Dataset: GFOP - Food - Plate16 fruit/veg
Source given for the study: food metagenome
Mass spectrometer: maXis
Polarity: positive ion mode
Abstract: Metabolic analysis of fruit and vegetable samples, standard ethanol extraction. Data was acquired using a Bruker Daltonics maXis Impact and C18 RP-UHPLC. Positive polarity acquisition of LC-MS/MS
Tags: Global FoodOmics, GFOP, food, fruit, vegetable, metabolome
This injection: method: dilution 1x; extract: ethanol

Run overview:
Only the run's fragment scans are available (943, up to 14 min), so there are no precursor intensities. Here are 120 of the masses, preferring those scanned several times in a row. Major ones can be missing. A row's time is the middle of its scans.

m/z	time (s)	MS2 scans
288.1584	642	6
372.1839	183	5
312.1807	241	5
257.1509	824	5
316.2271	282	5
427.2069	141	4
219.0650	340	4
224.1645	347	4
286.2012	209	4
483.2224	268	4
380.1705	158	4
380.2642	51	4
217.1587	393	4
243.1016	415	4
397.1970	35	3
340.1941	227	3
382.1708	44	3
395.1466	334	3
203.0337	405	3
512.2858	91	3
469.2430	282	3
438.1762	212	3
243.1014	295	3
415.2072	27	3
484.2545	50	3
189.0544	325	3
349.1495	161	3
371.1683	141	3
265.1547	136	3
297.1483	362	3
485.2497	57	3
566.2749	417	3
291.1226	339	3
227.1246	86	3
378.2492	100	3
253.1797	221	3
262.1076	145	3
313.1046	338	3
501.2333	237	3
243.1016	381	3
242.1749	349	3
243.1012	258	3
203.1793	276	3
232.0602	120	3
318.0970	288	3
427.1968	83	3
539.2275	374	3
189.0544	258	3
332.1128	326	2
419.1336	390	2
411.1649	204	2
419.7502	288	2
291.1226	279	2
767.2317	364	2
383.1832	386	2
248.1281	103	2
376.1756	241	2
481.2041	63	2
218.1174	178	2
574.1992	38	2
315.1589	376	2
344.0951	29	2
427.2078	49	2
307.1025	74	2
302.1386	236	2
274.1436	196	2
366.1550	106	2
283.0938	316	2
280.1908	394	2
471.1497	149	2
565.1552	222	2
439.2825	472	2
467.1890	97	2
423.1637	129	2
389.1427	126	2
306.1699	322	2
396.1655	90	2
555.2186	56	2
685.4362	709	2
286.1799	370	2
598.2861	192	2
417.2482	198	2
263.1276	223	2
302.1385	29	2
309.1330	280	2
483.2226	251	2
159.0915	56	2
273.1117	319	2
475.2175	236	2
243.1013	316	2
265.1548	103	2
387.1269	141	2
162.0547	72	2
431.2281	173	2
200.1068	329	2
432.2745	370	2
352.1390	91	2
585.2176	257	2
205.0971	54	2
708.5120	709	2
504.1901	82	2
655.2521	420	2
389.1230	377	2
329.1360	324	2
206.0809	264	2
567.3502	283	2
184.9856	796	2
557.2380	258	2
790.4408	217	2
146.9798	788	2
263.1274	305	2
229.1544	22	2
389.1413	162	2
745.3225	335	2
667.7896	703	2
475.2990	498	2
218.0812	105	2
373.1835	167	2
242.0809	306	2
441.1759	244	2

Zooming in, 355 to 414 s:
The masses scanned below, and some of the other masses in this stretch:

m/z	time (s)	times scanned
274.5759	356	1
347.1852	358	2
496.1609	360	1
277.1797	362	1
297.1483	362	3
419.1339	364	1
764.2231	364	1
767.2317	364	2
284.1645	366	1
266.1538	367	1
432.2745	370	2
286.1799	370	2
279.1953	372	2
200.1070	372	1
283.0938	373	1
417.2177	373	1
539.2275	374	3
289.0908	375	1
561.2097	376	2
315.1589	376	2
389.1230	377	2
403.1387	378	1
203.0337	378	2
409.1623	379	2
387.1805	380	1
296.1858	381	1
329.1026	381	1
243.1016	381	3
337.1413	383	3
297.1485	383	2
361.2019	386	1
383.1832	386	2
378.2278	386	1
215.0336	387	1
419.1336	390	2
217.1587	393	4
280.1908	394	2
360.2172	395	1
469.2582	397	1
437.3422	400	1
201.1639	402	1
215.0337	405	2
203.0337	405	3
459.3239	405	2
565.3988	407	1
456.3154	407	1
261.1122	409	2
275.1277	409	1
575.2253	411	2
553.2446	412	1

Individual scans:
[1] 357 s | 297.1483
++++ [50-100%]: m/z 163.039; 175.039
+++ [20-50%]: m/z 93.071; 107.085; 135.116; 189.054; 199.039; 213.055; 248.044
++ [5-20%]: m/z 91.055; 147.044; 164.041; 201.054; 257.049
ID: Ion formula C19H21O3+; adduct and structure open. (p = 1.00). Likely class: Prenol lipids.
Peak assignments:
91.055 = C7H7+
93.071 = C7H9+
107.085 = C8H11+
135.116 = C10H15+
147.044 = C9H7O2+
163.039 = C9H7O3+
175.039 = C10H7O3+
189.054 = C11H9O3+
199.039 = C12H7O3+ loss of C7H14
201.054 = C12H9O3+ loss of C7H12
213.055 = C13H9O3+ loss of C6H12

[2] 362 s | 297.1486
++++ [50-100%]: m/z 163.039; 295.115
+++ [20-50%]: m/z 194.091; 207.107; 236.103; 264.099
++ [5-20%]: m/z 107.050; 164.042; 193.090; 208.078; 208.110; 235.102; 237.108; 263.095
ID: Best ion formula, uncertain: C19H21O3+. Some main peaks are unassigned, so the spectrum may be mixed.

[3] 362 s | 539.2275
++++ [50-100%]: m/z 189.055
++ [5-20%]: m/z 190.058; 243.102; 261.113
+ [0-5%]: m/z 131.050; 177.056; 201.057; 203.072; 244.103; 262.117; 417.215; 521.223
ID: Best ion formula, uncertain: C30H35O9+. (p = 0.59).
Possible structures for C30H34O9 [M+H]+ (probability):
COc1ccc2ccc(=O)oc2c1CC(OC(Cc1c(OC)ccc2ccc(=O)oc12)C(C)(C)O)C(C)(C)O (in silico): 11%
COc1ccc2c(c1CC(O)C(C)(C)O)OC1(C=C2)OC(Cc2c(OC)ccc3ccc(=O)oc23)C(C)(C)O1: 6%
not listed: 83%
Peak assignments:
189.055 = C11H9O3+
243.102 = C15H15O3+

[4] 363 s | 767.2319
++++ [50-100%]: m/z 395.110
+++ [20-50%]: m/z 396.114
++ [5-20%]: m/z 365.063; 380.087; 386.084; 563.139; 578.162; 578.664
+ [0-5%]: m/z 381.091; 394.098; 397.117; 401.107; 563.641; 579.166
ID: Ion formula C40H40NaO14+; adduct and structure open. (p = 1.00). Likely class: Flavonoids.
Peak assignments:
365.063 = C18H14NaO7+
380.087 = C19H17NaO7+•
395.110 = C20H20NaO7+
563.139 = C26H27O14+
578.162 = C27H30O14+•

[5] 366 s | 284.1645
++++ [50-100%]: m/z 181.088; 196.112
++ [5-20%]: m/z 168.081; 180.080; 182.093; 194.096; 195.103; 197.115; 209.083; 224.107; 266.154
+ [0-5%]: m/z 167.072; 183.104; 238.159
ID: C18H22NO2+; most likely C18H21NO2 as [M+H]+. No structure assigned. (p = 0.89).
Peak assignments:
168.081 = C12H10N+
180.080 = C13H10N+
181.088 = C13H11N+•
194.096 = C14H12N+ loss of C4H10O2
196.112 = C14H14N+ loss of C4H8O2
224.107 = C15H14NO+ loss of C3H8O
266.154 = C18H20NO+ loss of H2O

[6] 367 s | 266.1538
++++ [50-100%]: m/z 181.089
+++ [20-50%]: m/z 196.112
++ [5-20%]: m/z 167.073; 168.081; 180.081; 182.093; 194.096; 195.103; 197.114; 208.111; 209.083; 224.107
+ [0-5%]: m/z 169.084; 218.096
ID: Comes out with scan 5, and the two masses fit one molecule, C18H21NO2, as [M+H]+ there and [M+H-H2O]+ here. That would make the ion C18H20NO+.
Peak assignments:
168.081 = C12H10N+ loss of C6H10O
180.081 = C13H10N+ loss of C5H10O
181.089 = C13H11N+•
194.096 = C14H12N+ loss of C4H8O
196.112 = C14H14N+ loss of C4H6O
218.096 = C16H12N+
224.107 = C15H14NO+ loss of C3H6

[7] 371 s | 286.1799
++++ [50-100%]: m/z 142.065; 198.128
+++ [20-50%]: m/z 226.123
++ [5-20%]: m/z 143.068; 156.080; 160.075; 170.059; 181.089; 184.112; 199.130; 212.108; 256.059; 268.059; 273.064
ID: C18H24NO2+; most likely C18H23NO2 as [M+H]+. No structure assigned. (p = 0.97).
Peak assignments:
142.065 = C10H8N+
156.080 = C11H10N+
160.075 = C10H10NO+
170.059 = C11H8NO+
181.089 = C13H11N+•
184.112 = C13H14N+
198.128 = C14H16N+ loss of C4H8O2
212.108 = C14H14NO+ loss of C4H10O
226.123 = C15H16NO+ loss of C3H8O

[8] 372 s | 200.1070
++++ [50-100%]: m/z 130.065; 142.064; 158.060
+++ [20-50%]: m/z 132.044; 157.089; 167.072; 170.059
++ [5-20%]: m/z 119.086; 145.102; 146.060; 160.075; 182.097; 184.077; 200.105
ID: Ion formula C13H14NO+; adduct and structure open. (p = 0.99).
Possible structures for C13H13NO [M+H]+ (probability):
3-(3'-Methyl-2'-butenylidene)-2-indolinone, CC(C)=CC=C1C(=O)Nc2ccccc21: 14%
7,7-dimethyl-1H-pyrano[2,3-g]indole, CC1(C)C=Cc2c(ccc3cc[nH]c23)O1: 8%
2-(3-methylbut-2-enylidene)-1H-indol-3-one, CC(C)=CC=C1Nc2ccccc2C1=O: 8%
not listed: 70%
Peak assignments:
119.086 = C9H11+ loss of C4H3NO
130.065 = C9H8N+ loss of C4H6O
132.044 = C8H6NO+ loss of C5H8
142.064 = C10H8N+ loss of C3H6O
146.060 = C9H8NO+ loss of C4H6
157.089 = C11H11N+•
158.060 = C10H8NO+ loss of C3H6
160.075 = C10H10NO+ loss of C3H4
167.072 = C12H9N+•
170.059 = C11H8NO+ loss of C2H6
182.097 = C13H12N+ loss of H2O
200.105 = precursor

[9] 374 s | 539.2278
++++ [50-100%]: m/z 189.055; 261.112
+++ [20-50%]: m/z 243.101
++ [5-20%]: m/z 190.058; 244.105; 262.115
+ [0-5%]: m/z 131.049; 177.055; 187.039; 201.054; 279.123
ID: Best ion formula, uncertain: C30H35O9+. (p = 0.59).
Possible structures for C30H34O9 [M+H]+ (probability):
COc1ccc2ccc(=O)oc2c1CC(OC(Cc1c(OC)ccc2ccc(=O)oc12)C(C)(C)O)C(C)(C)O (in silico): 11%
COc1ccc2c(c1CC(O)C(C)(C)O)OC1(C=C2)OC(Cc2c(OC)ccc3ccc(=O)oc23)C(C)(C)O1: 6%
not listed: 83%
Peak assignments:
189.055 = C11H9O3+
243.101 = C15H15O3+
261.112 = C15H17O4+

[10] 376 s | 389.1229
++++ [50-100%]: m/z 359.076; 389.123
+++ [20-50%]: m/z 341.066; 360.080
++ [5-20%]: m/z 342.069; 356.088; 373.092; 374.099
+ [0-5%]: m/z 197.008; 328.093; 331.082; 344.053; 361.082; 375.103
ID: [M+H]+ of 5-Demethylnobiletin (C20H20O8); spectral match. COc1ccc(-c2cc(=O)c3c(O)c(OC)c(OC)c(OC)c3o2)cc1OC. (Phenylpropanoids and polyketides > Flavonoids).
Peak assignments:
197.008 = C8H5O6+
331.082 = C17H15O7+ loss of C3H6O
341.066 = C18H13O7+
359.076 = C18H15O8+ loss of C2H6
373.092 = C19H17O8+ loss of CH4
374.099 = C19H18O8+•
389.123 = precursor

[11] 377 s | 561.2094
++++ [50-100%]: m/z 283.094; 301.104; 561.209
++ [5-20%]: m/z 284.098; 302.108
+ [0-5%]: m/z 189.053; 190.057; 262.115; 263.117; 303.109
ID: C30H34NaO9+; most likely C30H34O9 as [M+Na]+. No structure assigned. (p = 0.83).
Possible structures for C30H34O9 [M+Na]+ (probability):
COc1ccc2c(c1CC(O)C(C)(C)O)OC1(C=C2)OC(Cc2c(OC)ccc3ccc(=O)oc23)C(C)(C)O1: 22%
COc1ccc2ccc(=O)oc2c1CC(OC(Cc1c(OC)ccc2ccc(=O)oc12)C(C)(C)O)C(C)(C)O (in silico): 7%
C=C(C(=O)OC1CC(=O)C(C2OC(=O)C(=C)C2CCC(C)=O)=C1C)C(C=C1C(=O)C=CC1(C)O)CCC(C)=O: 6%
not listed: 65%
Peak assignments:
283.094 = C15H16NaO4+
301.104 = C15H18NaO5+
561.209 = precursor

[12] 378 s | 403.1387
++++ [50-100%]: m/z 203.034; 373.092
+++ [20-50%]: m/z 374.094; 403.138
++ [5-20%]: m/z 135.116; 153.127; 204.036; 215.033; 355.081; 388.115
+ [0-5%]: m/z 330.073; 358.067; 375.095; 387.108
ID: C21H23O8+; most likely C21H22O8 as [M+H]+. No structure assigned. (p = 1.00).
Possible structures for C21H22O8 [M+H]+ (probability):
Nobiletin, COc1ccc(-c2cc(=O)c3c(OC)c(OC)c(OC)c(OC)c3o2)cc1OC: 15%
COc1ccc(OC)c(-c2cc(=O)c3c(OC)c(OC)c(OC)c(OC)c3o2)c1: 13%
2-(2,6-dimethoxyphenyl)-5,6,7,8-tetramethoxychromen-4-one, COc1cccc(OC)c1-c1cc(=O)c2c(OC)c(OC)c(OC)c(OC)c2o1: 4%
3-Methoxytangeretin, COc1ccc(-c2oc3c(OC)c(OC)c(OC)c(OC)c3c(=O)c2OC)cc1: 3%
not listed: 65%
Peak assignments:
135.116 = C10H15+
153.127 = C10H17O+
203.034 = C11H7O4+
215.033 = C12H7O4+
355.081 = C19H15O7+
373.092 = C19H17O8+ loss of C2H6
387.108 = C20H19O8+ loss of CH4
388.115 = C20H20O8+•
403.138 = precursor

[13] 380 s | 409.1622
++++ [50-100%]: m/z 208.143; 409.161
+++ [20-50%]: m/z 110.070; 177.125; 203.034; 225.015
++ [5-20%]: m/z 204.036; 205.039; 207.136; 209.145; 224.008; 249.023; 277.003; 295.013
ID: Ion formula C22H26NaO6+; adduct and structure open. (p = 1.00).
Peak assignments:
177.125 = C10H18NaO+
203.034 = C11H7O4+
207.136 = C11H20NaO2+
225.015 = C11H6NaO4+
409.161 = precursor

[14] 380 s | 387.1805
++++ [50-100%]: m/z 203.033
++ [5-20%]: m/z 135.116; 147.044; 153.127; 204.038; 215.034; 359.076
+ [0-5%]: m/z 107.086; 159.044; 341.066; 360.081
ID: C22H27O6+; most likely C22H26O6 as [M+H]+. No structure assigned. (p = 0.94).
Possible structures for C22H26O6 [M+H]+ (probability):
COC(C)(C)C(O)CCC(C)=CCOc1c2ccoc2cc2oc(=O)ccc12: 18%
not listed: 82%
Peak assignments:
135.116 = C10H15+
147.044 = C9H7O2+
153.127 = C10H17O+
203.033 = C11H7O4+
215.034 = C12H7O4+

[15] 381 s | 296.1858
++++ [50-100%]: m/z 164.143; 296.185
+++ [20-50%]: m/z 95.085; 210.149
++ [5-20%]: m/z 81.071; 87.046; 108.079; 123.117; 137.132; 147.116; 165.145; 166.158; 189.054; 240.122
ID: Ion formula C16H26NO4+; adduct and structure open. (p = 0.93).
Peak assignments:
95.085 = C7H11+
123.117 = C9H15+
137.132 = C10H17+
147.116 = C11H15+
164.143 = C11H18N+
166.158 = C11H20N+
210.149 = C12H20NO2+ loss of C4H6O2
240.122 = C12H18NO4+ loss of C4H8
296.185 = precursor

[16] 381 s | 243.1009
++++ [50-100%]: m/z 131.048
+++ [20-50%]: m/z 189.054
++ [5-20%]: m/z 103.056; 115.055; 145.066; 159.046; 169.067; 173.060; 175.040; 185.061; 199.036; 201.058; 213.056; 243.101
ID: Ion formula C15H15O3+; adduct and structure open. (p = 0.95). Likely class: Coumarins and derivatives. This scan alone may not settle the call.
Peak assignments:
131.048 = C9H7O+
173.060 = C11H9O2+ loss of C4H6O
189.054 = C11H9O3+ loss of C4H6
243.101 = precursor

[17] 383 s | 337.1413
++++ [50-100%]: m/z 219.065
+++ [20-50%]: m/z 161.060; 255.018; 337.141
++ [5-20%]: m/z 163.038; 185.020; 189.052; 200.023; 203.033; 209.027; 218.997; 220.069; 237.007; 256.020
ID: Ion formula C19H22NaO4+; adduct and structure open. This ion alone may not settle the call. (p = 0.98).
Peak assignments:
161.060 = C10H9O2+
163.038 = C9H7O3+
185.020 = C9H6NaO3+
189.052 = C9H10NaO3+
203.033 = C11H7O4+
219.065 = C12H11O4+
337.141 = precursor

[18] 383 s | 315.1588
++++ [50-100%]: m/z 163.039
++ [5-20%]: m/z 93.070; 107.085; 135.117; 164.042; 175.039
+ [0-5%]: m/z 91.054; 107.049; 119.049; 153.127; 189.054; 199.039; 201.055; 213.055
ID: C19H23O4+; most likely C19H22O4 as [M+H]+. No structure assigned. (p = 0.73).
Possible structures (probability):
CC(=CCOc1ccc2ccc(=O)oc2c1)CCC1OC1(C)C as [M+H]+: 12%
Marmin, CC(=CCOc1ccc2ccc(=O)oc2c1)CCC(O)C(C)(C)O as [M+H-H2O]+: 12%
C=C(C)C(O)CCC(C)=CCOc1ccc2ccc(=O)oc2c1 as [M+H]+: 6%
7-(8-hydroxy-3,7-dimethylocta-2,6-dienoxy)chromen-2-one, CC(=CCCC(C)=CCOc1ccc2ccc(=O)oc2c1)CO as [M+H]+: 3%
not listed: 67%
Peak assignments:
93.070 = C7H9+
107.049 = C7H7O+
107.085 = C8H11+
119.049 = C8H7O+
135.117 = C10H15+
163.039 = C9H7O3+
175.039 = C10H7O3+

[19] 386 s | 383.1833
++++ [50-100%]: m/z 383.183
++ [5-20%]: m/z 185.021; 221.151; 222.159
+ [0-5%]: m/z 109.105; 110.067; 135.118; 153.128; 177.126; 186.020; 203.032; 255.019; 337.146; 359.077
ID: C21H28NaO5+; most likely C21H28O5 as [M+Na]+. No structure assigned. (p = 0.97). Likely class: Coumarins and derivatives.
Possible structures for C21H28O5 [M+Na]+ (probability):
7'-O-Ethylmarmi, CCOC(C)(C)C(O)CCC(C)=CCOc1ccc2ccc(=O)oc2c1: 45%
CCOC(CCC(C)=CCOc1ccc2ccc(=O)oc2c1)C(C)(C)O (in silico): 3%
not listed: 52%
Peak assignments:
153.128 = C10H17O+
177.126 = C10H18NaO+
185.021 = C9H6NaO3+
203.032 = C9H8NaO4+
221.151 = C12H22NaO2+
383.183 = precursor

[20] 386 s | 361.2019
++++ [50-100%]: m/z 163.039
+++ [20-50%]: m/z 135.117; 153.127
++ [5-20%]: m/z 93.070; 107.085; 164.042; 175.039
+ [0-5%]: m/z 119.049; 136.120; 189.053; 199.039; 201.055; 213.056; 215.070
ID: Appears at about the same time as scan 19, and together they fit one molecule, C21H28O5, as [M+Na]+ there and [M+H]+ here. That would make the ion C21H29O5+.
Possible structures for C21H28O5 [M+H]+ (probability):
7'-O-Ethylmarmi, CCOC(C)(C)C(O)CCC(C)=CCOc1ccc2ccc(=O)oc2c1: 50%
CCOC(CCC(C)=CCOc1ccc2ccc(=O)oc2c1)C(C)(C)O (in silico): 3%
not listed: 47%
Peak assignments:
93.070 = C7H9+
107.085 = C8H11+
135.117 = C10H15+
153.127 = C10H17O+
163.039 = C9H7O3+
175.039 = C10H7O3+

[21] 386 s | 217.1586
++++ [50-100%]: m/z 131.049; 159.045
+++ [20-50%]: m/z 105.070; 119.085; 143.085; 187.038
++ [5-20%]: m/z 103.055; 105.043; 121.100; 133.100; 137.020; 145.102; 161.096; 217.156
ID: Best ion formula, uncertain: C15H21O+. (p = 0.89).
Peak assignments:
103.055 = C8H7+
105.070 = C8H9+
119.085 = C9H11+ loss of C6H10O
131.049 = C9H7O+ loss of C6H14
133.100 = C10H13+ loss of C5H8O
143.085 = C11H11+ loss of C4H10O
145.102 = C11H13+ loss of C4H8O
161.096 = C11H13O+ loss of C4H8
217.156 = precursor

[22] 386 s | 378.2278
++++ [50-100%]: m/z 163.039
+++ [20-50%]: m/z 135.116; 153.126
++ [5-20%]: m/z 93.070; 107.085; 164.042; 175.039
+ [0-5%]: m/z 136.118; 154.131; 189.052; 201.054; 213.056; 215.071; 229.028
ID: Appears at about the same time as scan 19, and together they fit one molecule, C21H28O5, as [M+Na]+ there and [M+NH4]+ here. So this ion is probably C21H32NO5+.
Possible structures for C21H28O5 [M+NH4]+ (probability):
7'-O-Ethylmarmi, CCOC(C)(C)C(O)CCC(C)=CCOc1ccc2ccc(=O)oc2c1: 15%
COC(CCC(C)=CCOc1ccc2ccc(=O)oc2c1)C(C)(C)OC: 9%
not listed: 76%
Peak assignments:
93.070 = C7H9+
107.085 = C8H11+
135.116 = C10H15+
153.126 = C10H17O+
163.039 = C9H7O3+
175.039 = C10H7O3+
201.054 = C12H9O3+

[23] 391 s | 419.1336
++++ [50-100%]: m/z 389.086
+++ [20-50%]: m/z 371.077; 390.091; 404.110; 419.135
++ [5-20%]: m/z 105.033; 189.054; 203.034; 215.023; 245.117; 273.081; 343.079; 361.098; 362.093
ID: [M+H]+ of C21H22O9; a weak lead is 7-Hydroxy-3,3',4',5,6,8-hexamethoxyflavone, COc1ccc(-c2oc3c(OC)c(O)c(OC)c(OC)c3c(=O)c2OC)cc1OC or something close to it. (p = 0.52). Likely class: Flavonoids.
Peak assignments:
105.033 = C7H5O+
189.054 = C11H9O3+
203.034 = C11H7O4+
245.117 = C15H17O3+
371.077 = C19H15O8+
389.086 = C19H17O9+ loss of C2H6
404.110 = C20H20O9+•
419.135 = precursor

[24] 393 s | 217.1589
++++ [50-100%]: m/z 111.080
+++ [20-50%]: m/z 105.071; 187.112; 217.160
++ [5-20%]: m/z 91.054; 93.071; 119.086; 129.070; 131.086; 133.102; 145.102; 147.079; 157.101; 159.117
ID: C15H21O+; most likely C15H20O as [M+H]+. No structure assigned. (p = 0.88).
Possible structures for C15H20O [M+H]+ (probability):
CC1=C2C=C(C(C)C)C=CC2(C)CCC1=O (in silico): 11%
CC(C)=C1C=CC2=CC(=O)CC(C)C2(C)C1: 3%
not listed: 86%
Peak assignments:
91.054 = C7H7+
93.071 = C7H9+
105.071 = C8H9+
111.080 = C7H11O+
119.086 = C9H11+ loss of C6H10O
129.070 = C10H9+ loss of C5H12O
131.086 = C10H11+ loss of C5H10O
133.102 = C10H13+ loss of C5H8O
145.102 = C11H13+ loss of C4H8O
157.101 = C12H13+ loss of C3H8O
159.117 = C12H15+ loss of C3H6O
187.112 = C13H15O+ loss of C2H6
217.160 = precursor

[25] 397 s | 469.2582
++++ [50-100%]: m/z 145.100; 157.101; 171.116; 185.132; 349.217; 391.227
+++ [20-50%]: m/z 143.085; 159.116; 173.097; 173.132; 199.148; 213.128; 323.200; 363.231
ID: Ion formula C28H37O6+; adduct and structure open. (p = 0.94).
Peak assignments:
143.085 = C11H11+
157.101 = C12H13+
159.116 = C12H15+
171.116 = C13H15+
173.132 = C13H17+
185.132 = C14H17+
199.148 = C15H19+
213.128 = C15H17O+
323.200 = C22H27O2+
349.217 = C24H29O2+
363.231 = C25H31O2+
391.227 = C26H31O3+ loss of C2H6O3

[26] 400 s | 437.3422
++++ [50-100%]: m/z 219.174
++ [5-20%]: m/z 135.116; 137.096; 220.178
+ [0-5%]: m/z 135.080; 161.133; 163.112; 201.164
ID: Ion formula C30H45O2+; adduct and structure open. (p = 1.00). Likely class: Prenol lipids.
Peak assignments:
135.116 = C10H15+
137.096 = C9H13O+
219.174 = C15H23O+

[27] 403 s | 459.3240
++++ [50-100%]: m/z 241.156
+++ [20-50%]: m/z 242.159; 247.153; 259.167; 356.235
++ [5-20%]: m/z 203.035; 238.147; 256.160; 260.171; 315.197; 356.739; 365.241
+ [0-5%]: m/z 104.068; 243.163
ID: Ion formula C30H44NaO2+; adduct and structure open. This ion alone may not settle the call.

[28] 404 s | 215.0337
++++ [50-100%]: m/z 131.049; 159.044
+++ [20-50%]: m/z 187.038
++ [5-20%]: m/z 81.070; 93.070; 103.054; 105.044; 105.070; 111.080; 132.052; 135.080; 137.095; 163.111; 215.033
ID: C12H7O4+; most likely C12H6O4 as [M+H]+. No structure assigned. This scan alone may not settle the call. (p = 0.77).
Possible structures for C12H6O4 [M+H]+ (probability):
pyrano[3,2-h]chromene-2,9-dione, O=c1ccc2ccc3ccc(=O)oc3c2o1: 11%
7-oxofuro[3,2-g]chromene-2-carbaldehyde, O=Cc1cc2cc3ccc(=O)oc3cc2o1: 10%
not listed: 79%
Peak assignments:
131.049 = C9H7O+ loss of C3O3
159.044 = C10H7O2+ loss of C2O2
187.038 = C11H7O3+ loss of CO
215.033 = precursor

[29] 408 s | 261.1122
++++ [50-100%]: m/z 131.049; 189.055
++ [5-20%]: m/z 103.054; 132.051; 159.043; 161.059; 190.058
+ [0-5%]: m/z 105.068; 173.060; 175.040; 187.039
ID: C15H17O4+; most likely C15H16O4 as [M+H]+. No structure assigned. (p = 0.74).
Possible structures (probability):
Meranzin, COc1ccc2ccc(=O)oc2c1CC(O)C(C)(C)O as [M+H-H2O]+: 13%
Isomeranzin, COc1ccc2ccc(=O)oc2c1CC(=O)C(C)C as [M+H]+: 9%
Meranzin, COc1ccc2ccc(=O)oc2c1CC1OC1(C)C as [M+H]+: 8%
not listed: 70%
Peak assignments:
103.054 = C8H7+
131.049 = C9H7O+
159.043 = C10H7O2+
161.059 = C10H9O2+
189.055 = C11H9O3+ loss of C4H8O

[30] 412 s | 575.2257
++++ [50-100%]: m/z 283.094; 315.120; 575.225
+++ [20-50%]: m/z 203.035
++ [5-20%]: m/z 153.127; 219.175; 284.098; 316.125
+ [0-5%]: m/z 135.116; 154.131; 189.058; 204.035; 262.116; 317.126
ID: Best ion formula, uncertain: C31H36NaO9+. (p = 0.72).
Peak assignments:
153.127 = C10H17O+
203.035 = C11H7O4+
219.175 = C15H23O+
283.094 = C15H16NaO4+
315.120 = C16H20NaO5+
575.225 = precursor

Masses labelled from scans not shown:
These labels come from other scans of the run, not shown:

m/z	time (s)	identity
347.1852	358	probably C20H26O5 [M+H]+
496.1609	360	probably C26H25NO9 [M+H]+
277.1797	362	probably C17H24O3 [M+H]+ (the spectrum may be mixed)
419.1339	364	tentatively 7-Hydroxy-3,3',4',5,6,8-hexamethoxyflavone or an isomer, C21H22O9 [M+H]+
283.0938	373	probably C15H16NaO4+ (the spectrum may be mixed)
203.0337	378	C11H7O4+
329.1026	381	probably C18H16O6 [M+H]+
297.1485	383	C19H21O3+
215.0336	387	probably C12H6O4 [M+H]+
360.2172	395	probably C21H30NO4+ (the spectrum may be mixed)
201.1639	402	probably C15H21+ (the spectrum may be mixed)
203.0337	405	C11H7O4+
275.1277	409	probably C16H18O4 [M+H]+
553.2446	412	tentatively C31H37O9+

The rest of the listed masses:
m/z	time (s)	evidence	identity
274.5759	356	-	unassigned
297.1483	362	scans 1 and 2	C19H21O3+
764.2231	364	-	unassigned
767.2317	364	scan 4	C40H40NaO14+
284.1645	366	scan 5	probably C18H21NO2 [M+H]+
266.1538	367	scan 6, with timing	probably [M+H-H2O]+ of the molecule that gives 284.1645 (C18H21NO2)
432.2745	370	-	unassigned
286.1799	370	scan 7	probably C18H23NO2 [M+H]+
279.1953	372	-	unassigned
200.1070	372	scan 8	C13H14NO+
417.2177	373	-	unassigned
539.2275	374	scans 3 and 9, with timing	probably [M+H]+ of the molecule that gives 561.2097 (C30H34O9)
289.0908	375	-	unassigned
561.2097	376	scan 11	probably C30H34O9 [M+Na]+
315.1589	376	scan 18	probably C19H22O4 [M+H]+
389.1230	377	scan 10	putatively 5-Demethylnobiletin, C20H20O8 [M+H]+
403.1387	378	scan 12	probably C21H22O8 [M+H]+
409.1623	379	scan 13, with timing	probably [M+Na]+ of the molecule that gives 387.1805 (C22H26O6)
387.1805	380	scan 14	probably C22H26O6 [M+H]+
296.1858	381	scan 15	C16H26NO4+
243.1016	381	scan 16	probably C15H15O3+
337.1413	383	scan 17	probably C19H22NaO4+
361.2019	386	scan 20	probably C21H28O5 [M+H]+
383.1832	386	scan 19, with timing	probably [M+Na]+ of the molecule that gives 361.2019 (C21H28O5)
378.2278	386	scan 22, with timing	probably [M+NH4]+ of the molecule that gives 361.2019 (C21H28O5)
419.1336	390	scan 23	tentatively 7-Hydroxy-3,3',4',5,6,8-hexamethoxyflavone or an isomer, C21H22O9 [M+H]+
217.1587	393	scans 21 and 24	probably C15H20O [M+H]+
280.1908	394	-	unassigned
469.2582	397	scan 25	C28H37O6+
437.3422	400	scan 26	C30H45O2+
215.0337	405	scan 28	probably C12H6O4 [M+H]+
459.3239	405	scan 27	probably C30H44NaO2+
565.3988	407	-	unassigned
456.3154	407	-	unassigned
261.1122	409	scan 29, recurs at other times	probably C15H16O4 [M+H]+ (perhaps background, or a peak's tail)
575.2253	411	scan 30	tentatively C31H36NaO9+

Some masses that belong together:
- At 366 s, 2 masses probably come from one molecule, C18H21NO2: 284.1645 [M+H]+ and 266.1538 [M+H-H2O]+.
- At 376 s, 2 masses probably come from one molecule, C30H34O9: 561.2097 [M+Na]+ and 539.2275 [M+H]+.
- At 380 s, 2 masses probably come from one molecule, C22H26O6: 387.1805 [M+H]+ and 409.1623 [M+Na]+.
- At 386 s, 3 masses probably come from one molecule, C21H28O5: 361.2019 [M+H]+, 383.1832 [M+Na]+ and 378.2278 [M+NH4]+.